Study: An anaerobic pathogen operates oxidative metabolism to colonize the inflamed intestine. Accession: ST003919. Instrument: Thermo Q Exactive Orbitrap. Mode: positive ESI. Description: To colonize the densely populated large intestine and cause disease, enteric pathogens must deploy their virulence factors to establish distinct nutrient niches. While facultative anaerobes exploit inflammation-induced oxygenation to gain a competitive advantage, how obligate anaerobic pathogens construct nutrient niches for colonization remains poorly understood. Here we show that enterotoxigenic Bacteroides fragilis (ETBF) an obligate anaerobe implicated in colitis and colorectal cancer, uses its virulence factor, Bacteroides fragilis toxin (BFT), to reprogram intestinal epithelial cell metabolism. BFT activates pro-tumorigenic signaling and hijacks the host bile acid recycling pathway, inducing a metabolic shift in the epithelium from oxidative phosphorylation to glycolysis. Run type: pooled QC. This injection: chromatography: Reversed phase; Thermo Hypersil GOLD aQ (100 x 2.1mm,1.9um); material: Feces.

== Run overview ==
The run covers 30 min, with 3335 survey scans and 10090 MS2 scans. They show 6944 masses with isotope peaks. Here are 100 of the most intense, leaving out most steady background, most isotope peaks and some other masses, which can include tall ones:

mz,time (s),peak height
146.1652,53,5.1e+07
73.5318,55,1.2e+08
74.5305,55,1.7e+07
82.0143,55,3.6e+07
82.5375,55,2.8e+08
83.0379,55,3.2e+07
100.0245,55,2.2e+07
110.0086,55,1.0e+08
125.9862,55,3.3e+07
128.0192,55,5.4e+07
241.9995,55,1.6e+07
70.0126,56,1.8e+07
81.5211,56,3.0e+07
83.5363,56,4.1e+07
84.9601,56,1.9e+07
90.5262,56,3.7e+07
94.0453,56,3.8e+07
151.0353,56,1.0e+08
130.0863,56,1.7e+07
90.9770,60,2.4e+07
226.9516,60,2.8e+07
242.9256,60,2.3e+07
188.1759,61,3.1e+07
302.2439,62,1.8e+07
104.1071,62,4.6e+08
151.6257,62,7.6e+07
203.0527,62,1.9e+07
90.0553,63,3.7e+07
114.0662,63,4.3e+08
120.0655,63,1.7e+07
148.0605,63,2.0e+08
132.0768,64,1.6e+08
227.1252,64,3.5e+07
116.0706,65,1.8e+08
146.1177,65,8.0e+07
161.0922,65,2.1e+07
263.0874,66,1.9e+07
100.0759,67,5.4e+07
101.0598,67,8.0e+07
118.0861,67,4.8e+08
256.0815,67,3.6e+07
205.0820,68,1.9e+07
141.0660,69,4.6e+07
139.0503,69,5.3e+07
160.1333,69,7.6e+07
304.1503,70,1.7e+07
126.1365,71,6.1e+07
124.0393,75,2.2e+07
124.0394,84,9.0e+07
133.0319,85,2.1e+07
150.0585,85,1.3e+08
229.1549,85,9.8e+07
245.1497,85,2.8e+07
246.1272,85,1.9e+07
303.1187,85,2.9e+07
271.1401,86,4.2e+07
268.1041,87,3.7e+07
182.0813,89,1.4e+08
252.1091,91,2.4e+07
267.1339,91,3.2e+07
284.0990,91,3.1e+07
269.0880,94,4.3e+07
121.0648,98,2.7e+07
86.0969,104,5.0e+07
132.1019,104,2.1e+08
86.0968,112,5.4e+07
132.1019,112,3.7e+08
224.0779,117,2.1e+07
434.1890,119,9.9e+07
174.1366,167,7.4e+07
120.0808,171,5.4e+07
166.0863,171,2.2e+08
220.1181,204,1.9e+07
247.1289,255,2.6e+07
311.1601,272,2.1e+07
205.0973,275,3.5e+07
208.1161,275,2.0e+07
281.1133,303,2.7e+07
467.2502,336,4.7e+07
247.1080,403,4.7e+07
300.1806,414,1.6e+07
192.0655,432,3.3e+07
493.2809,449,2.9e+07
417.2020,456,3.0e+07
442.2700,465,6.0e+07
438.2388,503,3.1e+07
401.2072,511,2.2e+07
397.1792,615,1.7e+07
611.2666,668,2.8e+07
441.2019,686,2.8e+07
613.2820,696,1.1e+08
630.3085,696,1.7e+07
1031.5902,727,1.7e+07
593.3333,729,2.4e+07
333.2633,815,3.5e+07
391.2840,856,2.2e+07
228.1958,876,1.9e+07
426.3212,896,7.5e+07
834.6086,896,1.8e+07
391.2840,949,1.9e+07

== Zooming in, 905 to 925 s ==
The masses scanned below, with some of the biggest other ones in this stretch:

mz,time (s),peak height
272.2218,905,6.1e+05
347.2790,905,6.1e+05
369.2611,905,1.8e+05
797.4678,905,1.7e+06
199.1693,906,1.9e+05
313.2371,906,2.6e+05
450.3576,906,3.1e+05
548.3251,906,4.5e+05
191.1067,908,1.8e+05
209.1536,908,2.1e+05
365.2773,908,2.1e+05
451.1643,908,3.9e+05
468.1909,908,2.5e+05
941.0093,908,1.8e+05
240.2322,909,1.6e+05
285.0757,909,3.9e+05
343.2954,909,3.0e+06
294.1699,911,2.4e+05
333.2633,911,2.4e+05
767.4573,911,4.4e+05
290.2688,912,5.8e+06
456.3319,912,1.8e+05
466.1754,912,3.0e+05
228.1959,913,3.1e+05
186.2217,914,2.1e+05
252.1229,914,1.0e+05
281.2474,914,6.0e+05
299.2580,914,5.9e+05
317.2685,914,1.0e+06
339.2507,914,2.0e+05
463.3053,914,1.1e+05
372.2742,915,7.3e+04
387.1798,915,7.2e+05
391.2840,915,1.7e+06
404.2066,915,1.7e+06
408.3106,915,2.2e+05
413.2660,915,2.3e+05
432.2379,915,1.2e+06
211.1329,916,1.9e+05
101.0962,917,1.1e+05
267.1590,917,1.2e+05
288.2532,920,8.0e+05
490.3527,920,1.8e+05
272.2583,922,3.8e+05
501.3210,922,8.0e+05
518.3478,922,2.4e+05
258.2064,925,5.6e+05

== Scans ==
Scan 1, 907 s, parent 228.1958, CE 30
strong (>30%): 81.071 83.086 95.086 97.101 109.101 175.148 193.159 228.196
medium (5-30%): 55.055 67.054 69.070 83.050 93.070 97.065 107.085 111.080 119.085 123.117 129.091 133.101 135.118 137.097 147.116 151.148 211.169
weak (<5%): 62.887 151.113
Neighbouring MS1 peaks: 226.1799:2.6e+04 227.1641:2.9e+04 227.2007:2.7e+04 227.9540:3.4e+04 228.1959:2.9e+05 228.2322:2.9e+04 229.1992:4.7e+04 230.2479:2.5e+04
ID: Ion formula C13H26NO2+; adduct and structure open. Likely class: Fatty Acyls.
Annotated peaks:
- 55.055 = C4H7+
- 67.054 = C5H7+
- 69.070 = C5H9+
- 81.071 = C6H9+
- 83.050 = C5H7O+
- 83.086 = C6H11+
- 93.070 = C7H9+
- 95.086 = C7H11+
- 97.065 = C6H9O+
- 97.101 = C7H13+
- 107.085 = C8H11+
- 109.101 = C8H13+
- 111.080 = C7H11O+
- 119.085 = C9H11+
- 123.117 = C9H15+
- 129.091 = C7H13O2+ (loss of C6H13N)
- 133.101 = C10H13+
- 135.118 = C10H15+
- 147.116 = C11H15+
- 151.148 = C11H19+ (loss of C2H7NO2)
- 175.148 = C13H19+ (loss of 2 H2O + NH3)
- 193.159 = C13H21O+ (loss of H2O + NH3)
- 211.169 = C13H23O2+ (loss of NH3)
- 228.196 = C13H26NO2+ (precursor)

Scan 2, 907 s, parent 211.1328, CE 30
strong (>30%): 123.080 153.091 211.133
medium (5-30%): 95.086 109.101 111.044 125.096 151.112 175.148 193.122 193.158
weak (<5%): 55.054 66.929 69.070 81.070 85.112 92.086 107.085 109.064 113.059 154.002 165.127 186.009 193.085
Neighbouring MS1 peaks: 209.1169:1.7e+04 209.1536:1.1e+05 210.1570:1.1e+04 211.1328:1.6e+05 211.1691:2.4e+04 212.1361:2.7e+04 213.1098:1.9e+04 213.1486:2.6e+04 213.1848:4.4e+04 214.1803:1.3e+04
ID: Ion formula C12H19O3+; adduct and structure open.
Annotated peaks:
- 55.054 = C4H7+
- 69.070 = C5H9+
- 81.070 = C6H9+
- 95.086 = C7H11+
- 107.085 = C8H11+
- 109.064 = C7H9O+
- 109.101 = C8H13+
- 111.044 = C6H7O2+
- 113.059 = C6H9O2+ (loss of C6H10O)
- 123.080 = C8H11O+ (loss of C4H8O2)
- 125.096 = C8H13O+ (loss of C4H6O2)
- 151.112 = C10H15O+ (loss of C2H4O2)
- 153.091 = C9H13O2+ (loss of C3H6O)
- 165.127 = C11H17O+ (loss of CH2O2)
- 193.122 = C12H17O2+ (loss of H2O)
- 211.133 = C12H19O3+ (precursor)

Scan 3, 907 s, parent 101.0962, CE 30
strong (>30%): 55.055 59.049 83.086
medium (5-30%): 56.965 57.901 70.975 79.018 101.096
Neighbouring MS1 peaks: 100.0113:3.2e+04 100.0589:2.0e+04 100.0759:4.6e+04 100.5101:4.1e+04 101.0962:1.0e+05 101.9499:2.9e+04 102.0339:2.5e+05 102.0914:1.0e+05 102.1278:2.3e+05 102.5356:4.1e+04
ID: Ion C6H13O+, likely [M+H]+ of C6H12O; structure open.
Chance of each structure for C6H12O [M+H]+:
- Ethyl isopropyl ketone, CCC(=O)C(C)C 0.12
- Methyl isobutyl ketone, CC(=O)CC(C)C 0.03
- none of these 0.85
Annotated peaks:
- 55.055 = C4H7+ (loss of C2H6O)
- 59.049 = C3H7O+ (loss of C3H6)
- 83.086 = C6H11+ (loss of H2O)
- 101.096 = C6H13O+ (precursor)

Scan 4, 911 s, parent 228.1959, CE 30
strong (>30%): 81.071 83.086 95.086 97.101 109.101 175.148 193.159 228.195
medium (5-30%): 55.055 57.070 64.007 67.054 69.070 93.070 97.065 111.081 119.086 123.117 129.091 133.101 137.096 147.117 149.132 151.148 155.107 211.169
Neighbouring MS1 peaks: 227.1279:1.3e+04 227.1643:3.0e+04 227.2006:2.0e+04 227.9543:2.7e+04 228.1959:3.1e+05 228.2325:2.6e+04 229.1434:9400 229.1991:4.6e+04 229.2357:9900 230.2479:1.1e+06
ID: Ion formula C13H26NO2+; adduct and structure open. Likely class: Fatty Acyls.
Annotated peaks:
- 55.055 = C4H7+
- 57.070 = C4H9+
- 67.054 = C5H7+
- 69.070 = C5H9+
- 81.071 = C6H9+
- 83.086 = C6H11+
- 93.070 = C7H9+
- 95.086 = C7H11+
- 97.065 = C6H9O+
- 97.101 = C7H13+
- 109.101 = C8H13+
- 111.081 = C7H11O+
- 119.086 = C9H11+
- 123.117 = C9H15+
- 129.091 = C7H13O2+ (loss of C6H13N)
- 133.101 = C10H13+
- 147.117 = C11H15+
- 149.132 = C11H17+
- 151.148 = C11H19+ (loss of C2H7NO2)
- 155.107 = C9H15O2+ (loss of C4H11N)
- 175.148 = C13H19+ (loss of 2 H2O + NH3)
- 193.159 = C13H21O+ (loss of H2O + NH3)
- 211.169 = C13H23O2+ (loss of NH3)
- 228.195 = C13H26NO2+ (precursor)

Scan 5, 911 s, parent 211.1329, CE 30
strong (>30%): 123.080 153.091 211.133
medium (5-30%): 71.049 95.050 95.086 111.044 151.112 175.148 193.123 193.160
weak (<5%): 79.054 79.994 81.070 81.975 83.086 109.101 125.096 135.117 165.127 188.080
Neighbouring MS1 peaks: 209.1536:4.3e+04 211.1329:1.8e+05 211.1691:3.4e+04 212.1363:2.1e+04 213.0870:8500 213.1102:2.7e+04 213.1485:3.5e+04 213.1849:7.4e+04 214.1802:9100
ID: Ion formula C12H19O3+; adduct and structure open.
Annotated peaks:
- 71.049 = C4H7O+
- 79.054 = C6H7+
- 81.070 = C6H9+
- 83.086 = C6H11+
- 95.050 = C6H7O+
- 95.086 = C7H11+
- 109.101 = C8H13+
- 111.044 = C6H7O2+
- 123.080 = C8H11O+ (loss of C4H8O2)
- 125.096 = C8H13O+ (loss of C4H6O2)
- 135.117 = C10H15+ (loss of C2H4O3)
- 151.112 = C10H15O+ (loss of C2H4O2)
- 153.091 = C9H13O2+ (loss of C3H6O)
- 165.127 = C11H17O+ (loss of CH2O2)
- 211.133 = C12H19O3+ (precursor)

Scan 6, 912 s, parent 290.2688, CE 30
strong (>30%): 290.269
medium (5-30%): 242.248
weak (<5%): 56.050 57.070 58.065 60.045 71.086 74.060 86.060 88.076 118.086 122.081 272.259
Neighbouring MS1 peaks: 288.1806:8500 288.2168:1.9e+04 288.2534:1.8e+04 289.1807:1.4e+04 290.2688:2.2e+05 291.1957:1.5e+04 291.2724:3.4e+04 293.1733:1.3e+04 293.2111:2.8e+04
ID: Ion formula C16H36NO3+; adduct and structure open. Likely class: Organonitrogen compounds.
Annotated peaks:
- 56.050 = C3H6N+
- 57.070 = C4H9+
- 58.065 = C3H8N+
- 71.086 = C5H11+
- 74.060 = C3H8NO+
- 88.076 = C4H10NO+
- 118.086 = C5H12NO2+
- 122.081 = C4H12NO3+
- 242.248 = C15H32NO+ (loss of CH4O2)
- 272.259 = C16H34NO2+ (loss of H2O)
- 290.269 = C16H36NO3+ (precursor)

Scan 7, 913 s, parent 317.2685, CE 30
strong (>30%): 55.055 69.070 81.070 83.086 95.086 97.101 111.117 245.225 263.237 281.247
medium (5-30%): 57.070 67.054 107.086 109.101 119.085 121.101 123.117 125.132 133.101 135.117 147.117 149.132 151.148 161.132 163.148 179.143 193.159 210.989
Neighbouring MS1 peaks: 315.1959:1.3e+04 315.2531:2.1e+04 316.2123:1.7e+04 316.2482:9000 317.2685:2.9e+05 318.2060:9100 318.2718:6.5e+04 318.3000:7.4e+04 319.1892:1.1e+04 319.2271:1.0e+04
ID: Ion C18H37O4+, likely [M+H]+ of C18H36O4; structure open. Likely class: Fatty Acyls.
Annotated peaks:
- 55.055 = C4H7+
- 57.070 = C4H9+
- 67.054 = C5H7+
- 69.070 = C5H9+
- 81.070 = C6H9+
- 83.086 = C6H11+
- 95.086 = C7H11+
- 97.101 = C7H13+
- 107.086 = C8H11+
- 109.101 = C8H13+
- 111.117 = C8H15+
- 119.085 = C9H11+
- 121.101 = C9H13+
- 123.117 = C9H15+
- 125.132 = C9H17+
- 133.101 = C10H13+
- 135.117 = C10H15+
- 147.117 = C11H15+
- 149.132 = C11H17+
- 151.148 = C11H19+
- 161.132 = C12H17+
- 163.148 = C12H19+
- 263.237 = C18H31O+ (loss of 3 H2O)
- 281.247 = C18H33O2+ (loss of 2 H2O)

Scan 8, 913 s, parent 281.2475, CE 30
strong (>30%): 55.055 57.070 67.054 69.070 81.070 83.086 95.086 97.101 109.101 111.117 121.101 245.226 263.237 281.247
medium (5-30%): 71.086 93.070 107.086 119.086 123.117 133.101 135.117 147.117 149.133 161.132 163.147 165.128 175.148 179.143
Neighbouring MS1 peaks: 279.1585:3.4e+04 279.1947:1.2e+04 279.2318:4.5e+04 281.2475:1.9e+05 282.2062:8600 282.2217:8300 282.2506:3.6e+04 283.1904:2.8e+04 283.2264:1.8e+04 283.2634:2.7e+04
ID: Elutes with scan 7, and together they fit one molecule, C18H36O4, as [M+H]+ there and [M+H-2H2O]+ here. That would make the ion C18H33O2+.
Annotated peaks:
- 55.055 = C4H7+
- 57.070 = C4H9+
- 67.054 = C5H7+
- 69.070 = C5H9+
- 71.086 = C5H11+
- 81.070 = C6H9+
- 83.086 = C6H11+
- 93.070 = C7H9+
- 95.086 = C7H11+
- 97.101 = C7H13+
- 107.086 = C8H11+
- 109.101 = C8H13+
- 111.117 = C8H15+
- 119.086 = C9H11+
- 121.101 = C9H13+
- 123.117 = C9H15+
- 133.101 = C10H13+
- 135.117 = C10H15+
- 147.117 = C11H15+
- 149.133 = C11H17+
- 165.128 = C11H17O+
- 179.143 = C12H19O+
- 245.226 = C18H29+ (loss of 2 H2O)
- 263.237 = C18H31O+ (loss of H2O)
- 281.247 = C18H33O2+ (precursor)

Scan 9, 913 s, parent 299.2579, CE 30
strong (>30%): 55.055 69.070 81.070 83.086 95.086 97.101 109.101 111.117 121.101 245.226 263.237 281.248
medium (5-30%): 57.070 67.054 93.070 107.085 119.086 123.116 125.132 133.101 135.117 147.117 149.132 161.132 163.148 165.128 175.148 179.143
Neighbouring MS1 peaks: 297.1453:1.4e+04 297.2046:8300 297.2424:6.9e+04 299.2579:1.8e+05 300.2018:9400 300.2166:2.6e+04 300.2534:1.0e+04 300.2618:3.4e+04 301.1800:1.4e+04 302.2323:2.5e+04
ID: Comes out with scan 7, and the two masses fit one molecule, C18H36O4, as [M+H]+ there and [M+H-H2O]+ here. That would make the ion C18H35O3+.
Annotated peaks:
- 55.055 = C4H7+
- 57.070 = C4H9+
- 67.054 = C5H7+
- 69.070 = C5H9+
- 81.070 = C6H9+
- 83.086 = C6H11+
- 93.070 = C7H9+
- 95.086 = C7H11+
- 97.101 = C7H13+
- 107.085 = C8H11+
- 109.101 = C8H13+
- 111.117 = C8H15+
- 119.086 = C9H11+
- 121.101 = C9H13+
- 123.116 = C9H15+
- 125.132 = C9H17+
- 133.101 = C10H13+
- 135.117 = C10H15+
- 147.117 = C11H15+
- 149.132 = C11H17+
- 161.132 = C12H17+
- 163.148 = C12H19+
- 245.226 = C18H29+ (loss of 3 H2O)
- 263.237 = C18H31O+ (loss of 2 H2O)
- 281.248 = C18H33O2+ (loss of H2O)

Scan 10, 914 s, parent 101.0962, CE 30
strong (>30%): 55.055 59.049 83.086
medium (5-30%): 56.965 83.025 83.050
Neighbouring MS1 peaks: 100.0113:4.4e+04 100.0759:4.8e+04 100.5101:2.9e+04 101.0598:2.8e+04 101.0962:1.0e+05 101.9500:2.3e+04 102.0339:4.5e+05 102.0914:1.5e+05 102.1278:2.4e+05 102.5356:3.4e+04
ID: Ion C6H13O+, likely [M+H]+ of C6H12O; structure open.
Annotated peaks:
- 55.055 = C4H7+ (loss of C2H6O)
- 59.049 = C3H7O+ (loss of C3H6)
- 83.086 = C6H11+ (loss of H2O)

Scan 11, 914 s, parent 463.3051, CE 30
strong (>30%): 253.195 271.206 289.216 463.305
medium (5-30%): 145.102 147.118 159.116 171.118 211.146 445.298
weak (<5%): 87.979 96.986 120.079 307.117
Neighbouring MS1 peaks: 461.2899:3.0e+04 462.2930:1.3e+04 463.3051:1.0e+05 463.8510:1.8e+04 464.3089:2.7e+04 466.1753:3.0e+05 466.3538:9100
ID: Ion C27H43O6+, likely [M+H]+ of C27H42O6; structure open.
Annotated peaks:
- 145.102 = C11H13+
- 147.118 = C11H15+
- 171.118 = C13H15+
- 253.195 = C19H25+
- 271.206 = C19H27O+
- 289.216 = C19H29O2+
- 463.305 = C27H43O6+ (precursor)

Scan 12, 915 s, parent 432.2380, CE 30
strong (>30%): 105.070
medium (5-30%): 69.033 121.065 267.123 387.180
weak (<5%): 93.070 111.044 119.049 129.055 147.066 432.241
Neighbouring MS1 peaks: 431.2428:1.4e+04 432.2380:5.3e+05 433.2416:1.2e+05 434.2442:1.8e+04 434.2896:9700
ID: Ion formula probably C24H34NO6+.
Annotated peaks:
- 69.033 = C4H5O+
- 105.070 = C8H9+
- 121.065 = C8H9O+
- 129.055 = C6H9O3+
- 147.066 = C6H11O4+
- 267.123 = C14H19O5+
- 387.180 = C22H27O6+ (loss of C2H7N)
- 432.241 = C24H34NO6+ (precursor)

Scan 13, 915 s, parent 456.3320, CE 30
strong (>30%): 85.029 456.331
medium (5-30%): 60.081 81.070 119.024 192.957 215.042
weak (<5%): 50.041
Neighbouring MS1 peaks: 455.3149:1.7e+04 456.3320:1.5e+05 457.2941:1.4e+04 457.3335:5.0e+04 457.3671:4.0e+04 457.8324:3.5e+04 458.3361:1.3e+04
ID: Fragments are those of a acylcarnitine. Mass fits CAR 18:2;O2, C25H45NO6, as [M+H]+. Only the carbons, unsaturation and extra oxygens of the chain are known.
Annotated peaks:
- 60.081 = C3H10N+
- 81.070 = C6H9+
- 85.029 = C4H5O2+
- 456.331 = C25H46NO6+ (precursor)

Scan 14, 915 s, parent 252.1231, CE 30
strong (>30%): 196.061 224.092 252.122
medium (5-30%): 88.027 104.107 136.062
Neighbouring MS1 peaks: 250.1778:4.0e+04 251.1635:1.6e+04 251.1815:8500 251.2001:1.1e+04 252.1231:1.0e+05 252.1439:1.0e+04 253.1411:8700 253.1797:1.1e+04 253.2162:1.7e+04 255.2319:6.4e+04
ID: Candidate ion formulas, none certain: C13H18NO4+ 0.58. Under C13H18NO4+: assigned product ions: 224.092 C11H14NO4+, 196.061 C9H10NO4+, 104.107 C5H14NO+. Neutral losses: C2H4 to 224.092, C4H8 to 196.061.

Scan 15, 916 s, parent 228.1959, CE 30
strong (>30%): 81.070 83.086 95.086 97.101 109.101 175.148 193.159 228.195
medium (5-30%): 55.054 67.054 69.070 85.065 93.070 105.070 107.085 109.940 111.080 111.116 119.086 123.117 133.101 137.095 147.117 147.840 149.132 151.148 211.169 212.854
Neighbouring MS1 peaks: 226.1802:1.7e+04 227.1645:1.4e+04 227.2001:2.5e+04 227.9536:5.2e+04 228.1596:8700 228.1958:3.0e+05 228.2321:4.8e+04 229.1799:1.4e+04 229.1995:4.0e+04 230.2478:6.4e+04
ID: Ion formula C13H26NO2+; adduct and structure open. Likely class: Fatty Acyls.
Annotated peaks:
- 55.054 = C4H7+
- 67.054 = C5H7+
- 69.070 = C5H9+
- 81.070 = C6H9+
- 83.086 = C6H11+
- 85.065 = C5H9O+
- 93.070 = C7H9+
- 95.086 = C7H11+
- 97.101 = C7H13+
- 105.070 = C8H9+
- 107.085 = C8H11+
- 109.101 = C8H13+
- 111.080 = C7H11O+
- 111.116 = C8H15+
- 119.086 = C9H11+
- 123.117 = C9H15+
- 133.101 = C10H13+
- 147.117 = C11H15+
- 149.132 = C11H17+
- 151.148 = C11H19+ (loss of C2H7NO2)
- 175.148 = C13H19+ (loss of 2 H2O + NH3)
- 193.159 = C13H21O+ (loss of H2O + NH3)
- 211.169 = C13H23O2+ (loss of NH3)
- 228.195 = C13H26NO2+ (precursor)

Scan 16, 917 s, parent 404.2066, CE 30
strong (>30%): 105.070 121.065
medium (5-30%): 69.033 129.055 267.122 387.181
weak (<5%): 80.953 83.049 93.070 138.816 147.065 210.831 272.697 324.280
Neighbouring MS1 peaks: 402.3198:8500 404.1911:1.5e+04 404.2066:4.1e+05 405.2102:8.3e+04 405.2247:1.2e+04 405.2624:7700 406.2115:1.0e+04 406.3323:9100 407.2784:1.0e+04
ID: Ion C22H30NO6+, likely [M+NH4]+ of C22H26O6; structure open.
Chance of each structure for C22H26O6 [M+NH4]+:
- Cc1ccc(C2OC3COC(c4ccc(C)cc4)OC3C(C(O)CO)O2)cc1 0.47
- Cc1ccc(C2OCC(C(O)C(O)C3COC(c4ccc(C)cc4)O3)O2)cc1 0.09
- Cc1ccccc1C1OC2COC(c3ccccc3C)OC2C(C(O)CO)O1 0.04
- Cc1ccc(C2OCC(C3OC(c4ccc(C)cc4)OC3C(O)CO)O2)cc1 0.03
- none of these 0.37
Annotated peaks:
- 69.033 = C4H5O+
- 93.070 = C7H9+
- 105.070 = C8H9+
- 121.065 = C8H9O+
- 129.055 = C6H9O3+
- 147.065 = C6H11O4+
- 387.181 = C22H27O6+ (loss of NH3)

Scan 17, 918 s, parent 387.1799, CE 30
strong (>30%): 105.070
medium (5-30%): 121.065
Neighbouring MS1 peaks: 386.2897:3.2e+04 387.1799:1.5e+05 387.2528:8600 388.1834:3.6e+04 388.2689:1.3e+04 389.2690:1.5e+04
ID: Appears at about the same time as scan 16, and the two masses fit one molecule, C22H26O6, as [M+NH4]+ there and [M+H]+ here. [M+H]+ of C22H26O6; best candidate, uncertain: Cc1ccc(C2OC3COC(c4ccc(C)cc4)OC3C(C(O)CO)O2)cc1.
Chance of each structure for C22H26O6 [M+H]+:
- Cc1ccc(C2OC3COC(c4ccc(C)cc4)OC3C(C(O)CO)O2)cc1 0.66
- Cc1ccccc1C1OC2COC(c3ccccc3C)OC2C(C(O)CO)O1 0.03
- none of these 0.31
Annotated peaks:
- 105.070 = C8H9+
- 121.065 = C8H9O+

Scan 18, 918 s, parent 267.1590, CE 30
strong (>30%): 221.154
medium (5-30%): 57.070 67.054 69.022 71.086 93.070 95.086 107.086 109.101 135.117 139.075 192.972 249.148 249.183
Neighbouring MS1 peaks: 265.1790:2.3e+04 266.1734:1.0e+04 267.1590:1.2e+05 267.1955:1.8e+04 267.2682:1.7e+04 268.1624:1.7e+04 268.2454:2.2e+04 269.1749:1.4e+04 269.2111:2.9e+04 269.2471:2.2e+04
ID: Ion formula C15H23O4+; adduct and structure open.
Annotated peaks:
- 57.070 = C4H9+
- 67.054 = C5H7+
- 71.086 = C5H11+
- 93.070 = C7H9+
- 95.086 = C7H11+
- 107.086 = C8H11+
- 109.101 = C8H13+
- 135.117 = C10H15+
- 139.075 = C8H11O2+
- 221.154 = C14H21O2+ (loss of CH2O2)
- 249.148 = C15H21O3+ (loss of H2O)

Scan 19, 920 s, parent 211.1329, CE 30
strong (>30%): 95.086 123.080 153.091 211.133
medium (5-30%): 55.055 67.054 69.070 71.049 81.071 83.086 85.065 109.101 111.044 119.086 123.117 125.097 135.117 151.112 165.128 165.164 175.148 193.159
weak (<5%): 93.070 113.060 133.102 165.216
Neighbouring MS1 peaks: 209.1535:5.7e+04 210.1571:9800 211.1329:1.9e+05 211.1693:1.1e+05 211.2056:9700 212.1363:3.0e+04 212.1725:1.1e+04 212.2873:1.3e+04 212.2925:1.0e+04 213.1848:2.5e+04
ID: Ion formula C12H19O3+; adduct and structure open. A better scan would help confirm this.
Annotated peaks:
- 55.055 = C4H7+
- 67.054 = C5H7+
- 69.070 = C5H9+
- 71.049 = C4H7O+
- 81.071 = C6H9+
- 83.086 = C6H11+
- 85.065 = C5H9O+
- 93.070 = C7H9+
- 95.086 = C7H11+
- 109.101 = C8H13+
- 111.044 = C6H7O2+
- 113.060 = C6H9O2+ (loss of C6H10O)
- 119.086 = C9H11+ (loss of C3H8O3)
- 123.080 = C8H11O+ (loss of C4H8O2)
- 123.117 = C9H15+ (loss of C3H4O3)
- 125.097 = C8H13O+ (loss of C4H6O2)
- 133.102 = C10H13+ (loss of C2H6O3)
- 135.117 = C10H15+ (loss of C2H4O3)
- 151.112 = C10H15O+ (loss of C2H4O2)
- 153.091 = C9H13O2+ (loss of C3H6O)
- 165.128 = C11H17O+ (loss of CH2O2)
- 211.133 = C12H19O3+ (precursor)

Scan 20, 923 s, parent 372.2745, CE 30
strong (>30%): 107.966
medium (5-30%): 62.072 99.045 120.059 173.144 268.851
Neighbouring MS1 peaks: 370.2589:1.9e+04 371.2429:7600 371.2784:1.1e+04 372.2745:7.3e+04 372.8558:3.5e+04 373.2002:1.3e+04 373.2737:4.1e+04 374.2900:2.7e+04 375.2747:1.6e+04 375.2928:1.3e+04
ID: Ion formula probably C20H38NO5+. Much of the strong signal is not assigned to this ion.

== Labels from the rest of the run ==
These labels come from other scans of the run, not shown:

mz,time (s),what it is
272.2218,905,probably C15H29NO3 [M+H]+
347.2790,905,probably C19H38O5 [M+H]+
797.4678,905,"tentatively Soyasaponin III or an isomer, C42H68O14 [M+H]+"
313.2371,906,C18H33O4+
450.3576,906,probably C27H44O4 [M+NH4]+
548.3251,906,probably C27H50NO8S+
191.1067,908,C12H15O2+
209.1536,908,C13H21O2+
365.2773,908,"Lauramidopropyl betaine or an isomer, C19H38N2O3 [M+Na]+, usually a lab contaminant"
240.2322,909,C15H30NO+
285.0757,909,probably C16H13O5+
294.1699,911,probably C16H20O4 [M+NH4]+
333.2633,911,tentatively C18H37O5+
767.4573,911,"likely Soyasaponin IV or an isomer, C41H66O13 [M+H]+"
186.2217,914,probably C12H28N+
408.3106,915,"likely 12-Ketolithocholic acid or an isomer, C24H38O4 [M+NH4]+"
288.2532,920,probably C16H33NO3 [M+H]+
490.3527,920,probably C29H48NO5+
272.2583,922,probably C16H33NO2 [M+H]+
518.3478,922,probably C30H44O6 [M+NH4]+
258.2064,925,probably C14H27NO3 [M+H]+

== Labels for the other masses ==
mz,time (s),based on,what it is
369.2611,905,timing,probably [M+Na]+ of the molecule that gives 347.2790 (C19H38O5)
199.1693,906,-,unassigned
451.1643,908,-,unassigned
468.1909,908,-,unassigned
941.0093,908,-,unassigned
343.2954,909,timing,"probably [M+H]+ of the molecule that gives 365.2773 (Lauramidopropyl betaine or an isomer), usually a lab contaminant"
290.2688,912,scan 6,C16H36NO3+
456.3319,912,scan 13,"CAR 18:2;O2, C25H45NO6 [M+H]+"
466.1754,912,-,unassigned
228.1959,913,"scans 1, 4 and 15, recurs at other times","C13H26NO2+ (perhaps background, or a peak's tail)"
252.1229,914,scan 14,unassigned
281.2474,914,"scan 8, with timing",probably [M+H-2H2O]+ of the molecule that gives 317.2685 (C18H36O4)
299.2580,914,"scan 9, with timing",probably [M+H-H2O]+ of the molecule that gives 317.2685 (C18H36O4)
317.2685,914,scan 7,probably C18H36O4 [M+H]+
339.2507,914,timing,probably [M+Na]+ of the molecule that gives 317.2685 (C18H36O4)
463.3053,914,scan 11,probably C27H42O6 [M+H]+
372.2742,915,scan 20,tentatively C20H38NO5+ (the spectrum may be mixed)
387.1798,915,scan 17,"tentatively Cc1ccc(C2OC3COC(c4ccc(C)cc4)OC3C(C(O)CO)O2)cc1, C22H26O6 [M+H]+"
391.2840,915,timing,probably [M+H]+ of the molecule that gives 408.3106 (likely 12-Ketolithocholic acid or an isomer)
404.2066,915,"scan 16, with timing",probably [M+NH4]+ of the molecule that gives 387.1798 (C22H26O6)
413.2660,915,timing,probably [M+Na]+ of the molecule that gives 408.3106 (likely 12-Ketolithocholic acid or an isomer)
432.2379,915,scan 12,tentatively C24H34NO6+
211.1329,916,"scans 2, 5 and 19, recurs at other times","C12H19O3+ (perhaps background, or a peak's tail)"
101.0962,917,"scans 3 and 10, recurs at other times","probably C6H12O [M+H]+ (perhaps background, or a peak's tail)"
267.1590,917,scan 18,C15H23O4+
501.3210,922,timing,probably [M+H]+ of the molecule that gives 518.3478 (C30H44O6)

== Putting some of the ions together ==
- At 905 s, 2 masses probably come from one molecule, C19H38O5: 347.2790 [M+H]+ and 369.2611 [M+Na]+.
- At 908 s, 2 masses probably come from one molecule, Lauramidopropyl betaine or an isomer (C19H38N2O3), usually a lab contaminant: 365.2773 [M+Na]+ and 343.2954 [M+H]+.
- At 914 s, 4 masses probably come from one molecule, C18H36O4: 317.2685 [M+H]+, 339.2507 [M+Na]+, 299.2580 [M+H-H2O]+ and 281.2474 [M+H-2H2O]+.
- At 915 s, 3 masses probably come from one molecule, likely 12-Ketolithocholic acid or an isomer (C24H38O4): 408.3106 [M+NH4]+, 391.2840 [M+H]+ and 413.2660 [M+Na]+.
- At 915 s, 2 masses probably come from one molecule, tentatively Cc1ccc(C2OC3COC(c4ccc(C)cc4)OC3C(C(O)CO)O2)cc1 (C22H26O6): 387.1798 [M+H]+ and 404.2066 [M+NH4]+.
- At 922 s, 2 masses probably come from one molecule, C30H44O6: 518.3478 [M+NH4]+ and 501.3210 [M+H]+.